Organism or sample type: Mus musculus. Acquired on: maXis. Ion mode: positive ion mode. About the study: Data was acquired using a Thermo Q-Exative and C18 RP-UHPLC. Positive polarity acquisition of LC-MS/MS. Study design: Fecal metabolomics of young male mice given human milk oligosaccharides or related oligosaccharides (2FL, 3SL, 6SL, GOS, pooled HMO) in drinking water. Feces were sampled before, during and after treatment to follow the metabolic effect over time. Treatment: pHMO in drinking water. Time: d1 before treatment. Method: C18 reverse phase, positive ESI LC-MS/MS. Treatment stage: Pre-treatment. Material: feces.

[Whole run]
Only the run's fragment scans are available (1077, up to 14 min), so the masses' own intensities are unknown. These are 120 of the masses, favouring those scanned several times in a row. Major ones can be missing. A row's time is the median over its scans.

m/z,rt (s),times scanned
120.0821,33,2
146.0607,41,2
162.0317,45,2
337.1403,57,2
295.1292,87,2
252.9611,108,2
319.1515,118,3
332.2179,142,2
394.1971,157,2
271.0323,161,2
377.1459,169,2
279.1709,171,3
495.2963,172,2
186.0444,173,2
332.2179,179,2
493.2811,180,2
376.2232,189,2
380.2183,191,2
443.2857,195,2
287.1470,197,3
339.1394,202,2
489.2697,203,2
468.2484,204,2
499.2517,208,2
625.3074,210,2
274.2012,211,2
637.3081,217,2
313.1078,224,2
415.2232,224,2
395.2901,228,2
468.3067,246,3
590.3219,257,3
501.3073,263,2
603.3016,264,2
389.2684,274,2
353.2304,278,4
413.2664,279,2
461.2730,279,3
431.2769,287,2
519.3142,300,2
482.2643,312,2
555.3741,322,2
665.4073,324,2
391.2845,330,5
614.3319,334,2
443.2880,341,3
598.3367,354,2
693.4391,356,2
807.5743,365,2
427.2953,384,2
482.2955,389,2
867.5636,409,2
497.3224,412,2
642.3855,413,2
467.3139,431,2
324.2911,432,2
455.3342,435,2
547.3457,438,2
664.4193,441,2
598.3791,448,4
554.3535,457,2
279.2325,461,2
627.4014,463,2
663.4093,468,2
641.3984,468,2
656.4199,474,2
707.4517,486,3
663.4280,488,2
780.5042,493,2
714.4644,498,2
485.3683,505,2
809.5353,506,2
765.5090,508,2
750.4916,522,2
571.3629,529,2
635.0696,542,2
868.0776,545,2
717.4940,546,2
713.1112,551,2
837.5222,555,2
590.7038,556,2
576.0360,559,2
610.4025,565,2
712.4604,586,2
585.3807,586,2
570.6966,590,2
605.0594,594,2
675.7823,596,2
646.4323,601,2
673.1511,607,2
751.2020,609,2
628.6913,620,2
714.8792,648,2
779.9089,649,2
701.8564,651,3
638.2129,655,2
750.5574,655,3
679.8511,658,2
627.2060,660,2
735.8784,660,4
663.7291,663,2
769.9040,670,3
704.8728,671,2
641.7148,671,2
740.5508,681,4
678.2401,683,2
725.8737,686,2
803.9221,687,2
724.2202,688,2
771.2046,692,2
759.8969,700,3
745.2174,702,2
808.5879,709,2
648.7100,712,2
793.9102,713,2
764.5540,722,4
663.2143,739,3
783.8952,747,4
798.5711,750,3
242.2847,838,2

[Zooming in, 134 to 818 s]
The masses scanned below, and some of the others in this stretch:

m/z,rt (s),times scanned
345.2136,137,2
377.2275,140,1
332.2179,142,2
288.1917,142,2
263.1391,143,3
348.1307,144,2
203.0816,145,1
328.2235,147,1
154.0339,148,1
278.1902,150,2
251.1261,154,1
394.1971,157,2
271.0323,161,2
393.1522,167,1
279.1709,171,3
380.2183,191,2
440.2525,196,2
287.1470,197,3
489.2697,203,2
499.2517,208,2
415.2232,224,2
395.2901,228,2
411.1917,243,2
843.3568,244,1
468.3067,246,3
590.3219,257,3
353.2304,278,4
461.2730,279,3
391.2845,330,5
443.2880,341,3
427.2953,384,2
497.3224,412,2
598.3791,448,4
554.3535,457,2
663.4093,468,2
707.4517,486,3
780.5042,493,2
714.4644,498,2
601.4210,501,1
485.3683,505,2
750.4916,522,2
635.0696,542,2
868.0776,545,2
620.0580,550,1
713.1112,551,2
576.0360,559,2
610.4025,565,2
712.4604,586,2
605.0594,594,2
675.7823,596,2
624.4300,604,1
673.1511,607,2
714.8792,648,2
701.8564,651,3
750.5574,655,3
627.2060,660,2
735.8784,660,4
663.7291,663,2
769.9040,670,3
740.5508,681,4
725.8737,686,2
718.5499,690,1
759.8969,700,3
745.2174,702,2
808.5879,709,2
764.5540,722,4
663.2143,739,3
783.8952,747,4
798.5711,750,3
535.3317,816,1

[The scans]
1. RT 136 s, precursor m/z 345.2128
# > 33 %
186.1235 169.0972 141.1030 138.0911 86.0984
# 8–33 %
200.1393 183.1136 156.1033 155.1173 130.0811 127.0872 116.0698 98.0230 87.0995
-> C15H29N4O5+; most likely C15H28N4O5 as [M+H]+. No structure assigned. This scan alone may not settle the call. Estimated probability 0.91.
Structure candidates for C15H28N4O5 [M+H]+, most likely first:
  Asn-Val-Leu, CC(C)CC(NC(=O)C(NC(=O)C(N)CC(N)=O)C(C)C)C(=O)O 0.17
  Asn-Val-Ile, CCC(C)C(NC(=O)C(NC(=O)C(N)CC(N)=O)C(C)C)C(=O)O 0.05
  not listed 0.78

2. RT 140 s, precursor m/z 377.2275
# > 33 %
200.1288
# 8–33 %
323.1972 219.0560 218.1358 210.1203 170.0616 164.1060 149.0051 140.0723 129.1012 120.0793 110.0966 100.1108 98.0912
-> Losses from the precursor: 3 H2O to 323.1972. C17H33N2O7+; most likely C17H32N2O7 as [M+H]+. No structure assigned. This scan alone may not settle the call. Estimated probability 0.76.

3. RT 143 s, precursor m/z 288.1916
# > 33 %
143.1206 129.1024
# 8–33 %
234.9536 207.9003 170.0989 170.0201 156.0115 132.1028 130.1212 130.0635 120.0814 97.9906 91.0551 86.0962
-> Ion formula probably C13H26N3O4+. Estimated probability 0.53.
Structure candidates for C13H25N3O4 [M+H]+, most likely first:
  Gly-Val-Ile, CCC(C)C(NC(=O)C(NC(=O)CN)C(C)C)C(=O)O 0.07
  Gly-Val-Leu, CC(C)CC(NC(=O)C(NC(=O)CN)C(C)C)C(=O)O 0.06
  Gly-Ile-Val, CCC(C)C(NC(=O)CN)C(=O)NC(C(=O)O)C(C)C 0.05
  Gly-Leu-Val, CC(C)CC(NC(=O)CN)C(=O)NC(C(=O)O)C(C)C 0.04
  not listed 0.78

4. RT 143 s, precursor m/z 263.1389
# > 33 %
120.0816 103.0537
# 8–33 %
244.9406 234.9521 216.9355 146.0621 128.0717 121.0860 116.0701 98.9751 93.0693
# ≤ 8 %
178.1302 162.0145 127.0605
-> C14H19N2O3+; most likely C14H18N2O3 as [M+H]+. No structure assigned. Estimated probability 0.89. Class: Carboxylic acids and derivatives.

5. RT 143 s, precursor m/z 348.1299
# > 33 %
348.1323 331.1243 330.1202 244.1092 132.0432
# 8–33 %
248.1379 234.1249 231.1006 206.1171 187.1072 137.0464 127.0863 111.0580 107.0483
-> Losses from the precursor: H2O to 330.1202.

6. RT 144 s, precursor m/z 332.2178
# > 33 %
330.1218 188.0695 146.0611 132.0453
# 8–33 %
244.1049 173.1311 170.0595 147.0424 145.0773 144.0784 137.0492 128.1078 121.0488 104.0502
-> C15H30N3O5+; most likely C15H29N3O5 as [M+H]+. No structure assigned. This scan alone may not settle the call. Estimated probability 0.90.
Structure candidates for C15H29N3O5 [M+H]+, most likely first:
  Thr-Val-Ile, CCC(C)C(NC(=O)C(NC(=O)C(N)C(C)O)C(C)C)C(=O)O 0.15
  Thr-Val-Leu, CC(C)CC(NC(=O)C(NC(=O)C(N)C(C)O)C(C)C)C(=O)O 0.14
  not listed 0.71

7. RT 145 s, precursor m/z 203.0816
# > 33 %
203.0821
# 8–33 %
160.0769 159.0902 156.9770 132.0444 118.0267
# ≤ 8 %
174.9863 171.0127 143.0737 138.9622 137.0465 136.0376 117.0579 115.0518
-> Losses from the precursor: HNCO to 160.0769. Assigned ions: 160.0769 C10H10NO+, 132.0444 C8H6NO+. Tentatively Tolimidone, Cc1cccc(Oc2cnc(=O)[nH]c2)c1 (C11H10N2O2, [M+H]+).

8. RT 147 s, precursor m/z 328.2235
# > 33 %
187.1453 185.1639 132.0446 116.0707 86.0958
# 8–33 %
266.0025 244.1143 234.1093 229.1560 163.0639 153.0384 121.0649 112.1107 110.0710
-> Ion formula probably C16H30N3O4+. This scan alone may not settle the call. Estimated probability 0.78.
Structure candidates for C16H29N3O4 [M+H]+, most likely first:
  Ile-Val-Pro, CCC(C)C(N)C(=O)NC(C(=O)N1CCCC1C(=O)O)C(C)C 0.10
  Val-Ile-Pro, CCC(C)C(NC(=O)C(N)C(C)C)C(=O)N1CCCC1C(=O)O 0.09
  Leu-Val-Pro, CC(C)CC(N)C(=O)NC(C(=O)N1CCCC1C(=O)O)C(C)C 0.09
  Val-Leu-Pro, CC(C)CC(NC(=O)C(N)C(C)C)C(=O)N1CCCC1C(=O)O 0.06
  not listed 0.66

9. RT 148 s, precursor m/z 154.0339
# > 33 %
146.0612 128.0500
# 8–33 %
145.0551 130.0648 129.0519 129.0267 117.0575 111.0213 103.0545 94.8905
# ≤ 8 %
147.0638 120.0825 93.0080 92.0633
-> No confident match or formula.

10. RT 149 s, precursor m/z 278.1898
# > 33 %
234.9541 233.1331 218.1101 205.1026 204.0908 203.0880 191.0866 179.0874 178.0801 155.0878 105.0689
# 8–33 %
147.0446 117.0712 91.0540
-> Losses from the precursor: C2H7N to 233.1331. Composition C20H24N+; not identified further. Much of the strong signal is not assigned to this ion.

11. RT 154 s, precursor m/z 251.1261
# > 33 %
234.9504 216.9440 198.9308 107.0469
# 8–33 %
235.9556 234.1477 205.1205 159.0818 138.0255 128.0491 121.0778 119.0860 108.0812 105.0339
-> Losses from the precursor: CH2O2 to 205.1205. Low-mass fragments fit 128.0491 C9H6N+, 108.0812 C7H10N+.

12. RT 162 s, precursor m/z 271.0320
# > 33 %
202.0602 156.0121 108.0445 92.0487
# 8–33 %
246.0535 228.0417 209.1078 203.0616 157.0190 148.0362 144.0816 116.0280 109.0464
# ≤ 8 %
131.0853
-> [M+H]+ of C9H10N4O2S2, probably sulfamethizole, Cc1nnc(NS(=O)(=O)c2ccc(N)cc2)s1. Estimated probability 0.89. Class: Benzene and substituted derivatives.
Structure candidates for C9H10N4O2S2 [M+H]+, most likely first:
  sulfamethizole, Cc1nnc(NS(=O)(=O)c2ccc(N)cc2)s1 0.89
  not listed 0.11

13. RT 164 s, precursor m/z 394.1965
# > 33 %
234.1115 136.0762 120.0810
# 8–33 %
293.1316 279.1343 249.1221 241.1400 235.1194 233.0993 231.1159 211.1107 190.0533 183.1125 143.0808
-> Ion formula probably C19H28N3O6+. This scan alone may not settle the call. Estimated probability 0.63.
Structure candidates for C19H27N3O6 [M+H]+, most likely first:
  Glu-Val-Phe, CC(C)C(NC(=O)C(N)CCC(=O)O)C(=O)NC(Cc1ccccc1)C(=O)O 0.10
  Val-Glu-Phe, CC(C)C(N)C(=O)NC(CCC(=O)O)C(=O)NC(Cc1ccccc1)C(=O)O 0.03
  Glu-Phe-Val, CC(C)C(NC(=O)C(Cc1ccccc1)NC(=O)C(N)CCC(=O)O)C(=O)O 0.03
  not listed 0.84

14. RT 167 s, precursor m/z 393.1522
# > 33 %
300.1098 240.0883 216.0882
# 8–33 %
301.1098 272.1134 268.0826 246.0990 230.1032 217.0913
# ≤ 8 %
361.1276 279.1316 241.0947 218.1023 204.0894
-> Tentatively COC(=O)NC(C(=O)OC)C(O)Cc1c(C)nc2n(C)c3nc[nH]c3c(=O)n12 (C16H20N6O6, [M+H]+). Estimated probability 0.65. Class: Carboxylic acids and derivatives.
Structure candidates for C16H20N6O6 [M+H]+, most likely first:
  COC(=O)NC(C(=O)OC)C(O)Cc1c(C)nc2n(C)c3nc[nH]c3c(=O)n12 0.65
  COC(=O)NC(CC(O)c1c(C)nc2n(C)c3nc[nH]c3c(=O)n12)C(=O)OC (in silico) 0.03
  not listed 0.32

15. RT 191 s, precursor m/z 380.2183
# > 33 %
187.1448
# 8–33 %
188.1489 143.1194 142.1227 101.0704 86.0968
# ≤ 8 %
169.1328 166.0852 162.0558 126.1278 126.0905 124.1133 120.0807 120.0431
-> C19H30N3O5+; most likely C19H29N3O5 as [M+H]+. No structure assigned. Estimated probability 0.95. Class: Polypeptides.
Structure candidates for C19H29N3O5 [M+H]+, most likely first:
  Thr-Ile-Phe, CCC(C)C(NC(=O)C(N)C(C)O)C(=O)NC(Cc1ccccc1)C(=O)O 0.44
  Thr-Leu-Phe, CC(C)CC(NC(=O)C(N)C(C)O)C(=O)NC(Cc1ccccc1)C(=O)O 0.07
  not listed 0.49

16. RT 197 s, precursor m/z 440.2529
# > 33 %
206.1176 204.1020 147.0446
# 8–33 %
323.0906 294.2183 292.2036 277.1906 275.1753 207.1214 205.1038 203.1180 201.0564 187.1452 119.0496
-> C25H34N3O4+; most likely C25H33N3O4 as [M+H]+. No structure assigned. Estimated probability 0.93.
Structure candidates for C25H33N3O4 [M+H]+, most likely first:
  O=C(C=Cc1ccc(O)cc1)NCCCNCCCCNC(=O)CCc1ccc(O)cc1 (in silico) 0.09
  NCCCCN(CCCNC(=O)C=Cc1ccc(O)cc1)C(=O)CCc1ccc(O)cc1 (in silico) 0.03
  not listed 0.88

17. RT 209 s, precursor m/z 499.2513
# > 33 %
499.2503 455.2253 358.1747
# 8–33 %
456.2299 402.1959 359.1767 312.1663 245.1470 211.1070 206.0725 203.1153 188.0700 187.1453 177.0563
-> C24H36N4NaO6+; most likely C24H36N4O6 as [M+Na]+. No structure assigned. This ion alone may not settle the call. Estimated probability 0.84.

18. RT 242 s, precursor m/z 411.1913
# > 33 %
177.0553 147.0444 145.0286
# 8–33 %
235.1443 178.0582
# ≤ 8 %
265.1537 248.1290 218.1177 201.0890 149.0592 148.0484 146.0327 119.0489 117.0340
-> [M+H]+ of C23H26N2O5, probably COc1cc(C=CC(=O)NCCCCNC(=O)C=Cc2ccc(O)cc2)ccc1O. Estimated probability 0.72. Class: Cinnamic acids and derivatives.
Structure candidates for C23H26N2O5 [M+H]+, most likely first:
  COc1cc(C=CC(=O)NCCCCNC(=O)C=Cc2ccc(O)cc2)ccc1O 0.72
  Coumaroyl feruloylputrescine, COc1cc(C=CC(=O)N(CCCCN)C(=O)C=Cc2ccc(O)cc2)ccc1O 0.04
  not listed 0.24

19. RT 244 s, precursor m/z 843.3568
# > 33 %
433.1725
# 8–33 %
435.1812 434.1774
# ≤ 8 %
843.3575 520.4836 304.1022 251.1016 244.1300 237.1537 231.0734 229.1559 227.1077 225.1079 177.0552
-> Appears at about the same time as scan 18, and together they fit one molecule, C23H26N2O5, as [M+H]+ there and [2M+Na]+ here. That would make the ion C46H52N4NaO10+.

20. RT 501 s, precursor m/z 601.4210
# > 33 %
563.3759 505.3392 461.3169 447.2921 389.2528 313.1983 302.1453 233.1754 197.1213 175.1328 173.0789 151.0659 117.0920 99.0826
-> Peaks explained: 233.1754 C12H25O4+, 175.1328 C9H19O3+, 117.0920 C6H13O2+. Ion formula probably C35H57N2O6+.

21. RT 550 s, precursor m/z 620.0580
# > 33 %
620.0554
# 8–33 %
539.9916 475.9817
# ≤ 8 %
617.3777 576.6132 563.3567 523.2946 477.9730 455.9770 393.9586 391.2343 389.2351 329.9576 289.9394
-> Likely inorganic or metal-containing ion. This scan alone may not settle the call. Estimated probability 0.78.

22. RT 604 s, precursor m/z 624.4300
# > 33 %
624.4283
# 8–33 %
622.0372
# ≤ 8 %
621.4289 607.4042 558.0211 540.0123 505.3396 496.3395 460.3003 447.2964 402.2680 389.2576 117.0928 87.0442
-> Losses from the precursor: NH3 to 607.4042. Low-mass fragments fit 87.0442 C4H7O2+.

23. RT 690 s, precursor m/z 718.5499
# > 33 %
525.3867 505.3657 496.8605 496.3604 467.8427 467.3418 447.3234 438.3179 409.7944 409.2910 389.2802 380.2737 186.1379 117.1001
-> Unknown.

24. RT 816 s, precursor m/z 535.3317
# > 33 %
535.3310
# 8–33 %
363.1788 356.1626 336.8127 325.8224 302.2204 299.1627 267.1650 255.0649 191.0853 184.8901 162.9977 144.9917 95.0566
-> Unassigned.

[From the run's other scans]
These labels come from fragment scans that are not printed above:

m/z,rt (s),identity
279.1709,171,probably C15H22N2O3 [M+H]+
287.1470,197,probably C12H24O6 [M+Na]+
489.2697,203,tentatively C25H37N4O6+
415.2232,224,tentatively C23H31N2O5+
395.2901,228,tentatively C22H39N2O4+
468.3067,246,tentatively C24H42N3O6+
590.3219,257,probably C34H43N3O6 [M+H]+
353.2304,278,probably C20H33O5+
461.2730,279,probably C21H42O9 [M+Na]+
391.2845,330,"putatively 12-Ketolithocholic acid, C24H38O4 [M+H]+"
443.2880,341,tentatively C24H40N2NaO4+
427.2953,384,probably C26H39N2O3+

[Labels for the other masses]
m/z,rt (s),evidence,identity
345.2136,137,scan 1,probably C15H28N4O5 [M+H]+
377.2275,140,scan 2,probably C17H32N2O7 [M+H]+
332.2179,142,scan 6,probably C15H29N3O5 [M+H]+
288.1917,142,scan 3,tentatively C13H26N3O4+
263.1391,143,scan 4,probably C14H18N2O3 [M+H]+
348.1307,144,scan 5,unknown
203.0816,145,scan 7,"tentatively Tolimidone, C11H10N2O2 [M+H]+"
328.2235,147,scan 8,tentatively C16H30N3O4+
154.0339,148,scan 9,unknown
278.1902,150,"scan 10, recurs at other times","probably C20H24N+ (the spectrum may be mixed) (perhaps background, or a peak's tail)"
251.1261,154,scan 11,unknown
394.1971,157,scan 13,tentatively C19H28N3O6+
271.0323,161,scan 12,"likely sulfamethizole, C9H10N4O2S2 [M+H]+, often an added standard"
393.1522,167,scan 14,"tentatively COC(=O)NC(C(=O)OC)C(O)Cc1c(C)nc2n(C)c3nc[nH]c3c(=O)n12, C16H20N6O6 [M+H]+"
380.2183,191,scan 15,probably C19H29N3O5 [M+H]+
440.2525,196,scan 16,probably C25H33N3O4 [M+H]+
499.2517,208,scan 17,probably C24H36N4O6 [M+Na]+
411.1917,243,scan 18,"likely COc1cc(C=CC(=O)NCCCCNC(=O)C=Cc2ccc(O)cc2)ccc1O, C23H26N2O5 [M+H]+"
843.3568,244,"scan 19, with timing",probably [2M+Na]+ of the molecule that gives 411.1917 (C23H26N2O5)
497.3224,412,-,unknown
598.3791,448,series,"probably an ethoxylated polymer, in a series with steps of C2H4O"
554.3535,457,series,"probably an ethoxylated polymer, in a series with steps of C2H4O"
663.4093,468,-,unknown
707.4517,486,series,"probably an ethoxylated polymer, in a series with steps of C2H4O"
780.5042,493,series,"probably an ethoxylated polymer, in a series with steps of C2H4O"
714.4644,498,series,"probably an ethoxylated polymer, in a series with steps of C2H4O"
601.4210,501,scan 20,tentatively C35H57N2O6+
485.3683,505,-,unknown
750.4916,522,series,"probably an ethoxylated polymer, in a series with steps of C2H4O"
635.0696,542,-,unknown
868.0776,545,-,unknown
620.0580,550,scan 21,probably an inorganic or metal-containing ion
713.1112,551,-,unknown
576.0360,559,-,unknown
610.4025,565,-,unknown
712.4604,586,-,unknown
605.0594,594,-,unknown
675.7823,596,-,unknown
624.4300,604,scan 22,unknown
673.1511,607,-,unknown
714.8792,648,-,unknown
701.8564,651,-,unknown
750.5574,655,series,"probably an ethoxylated polymer, in a series with steps of C2H4O"
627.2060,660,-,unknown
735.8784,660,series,"probably an ethoxylated polymer, in a series with steps of C2H4O"
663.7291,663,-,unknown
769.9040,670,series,"probably an ethoxylated polymer, in a series with steps of C2H4O"
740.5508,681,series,"probably an ethoxylated polymer, in a series with steps of C2H4O"
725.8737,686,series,"probably an ethoxylated polymer, in a series with steps of C2H4O"
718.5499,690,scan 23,unknown
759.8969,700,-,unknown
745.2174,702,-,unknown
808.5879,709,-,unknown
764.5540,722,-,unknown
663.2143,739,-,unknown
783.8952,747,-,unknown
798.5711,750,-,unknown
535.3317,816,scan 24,unknown

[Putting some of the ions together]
- At 243 s, 2 masses probably come from one molecule, likely COc1cc(C=CC(=O)NCCCCNC(=O)C=Cc2ccc(O)cc2)ccc1O (C23H26N2O5): 411.1917 [M+H]+ and 843.3568 [2M+Na]+.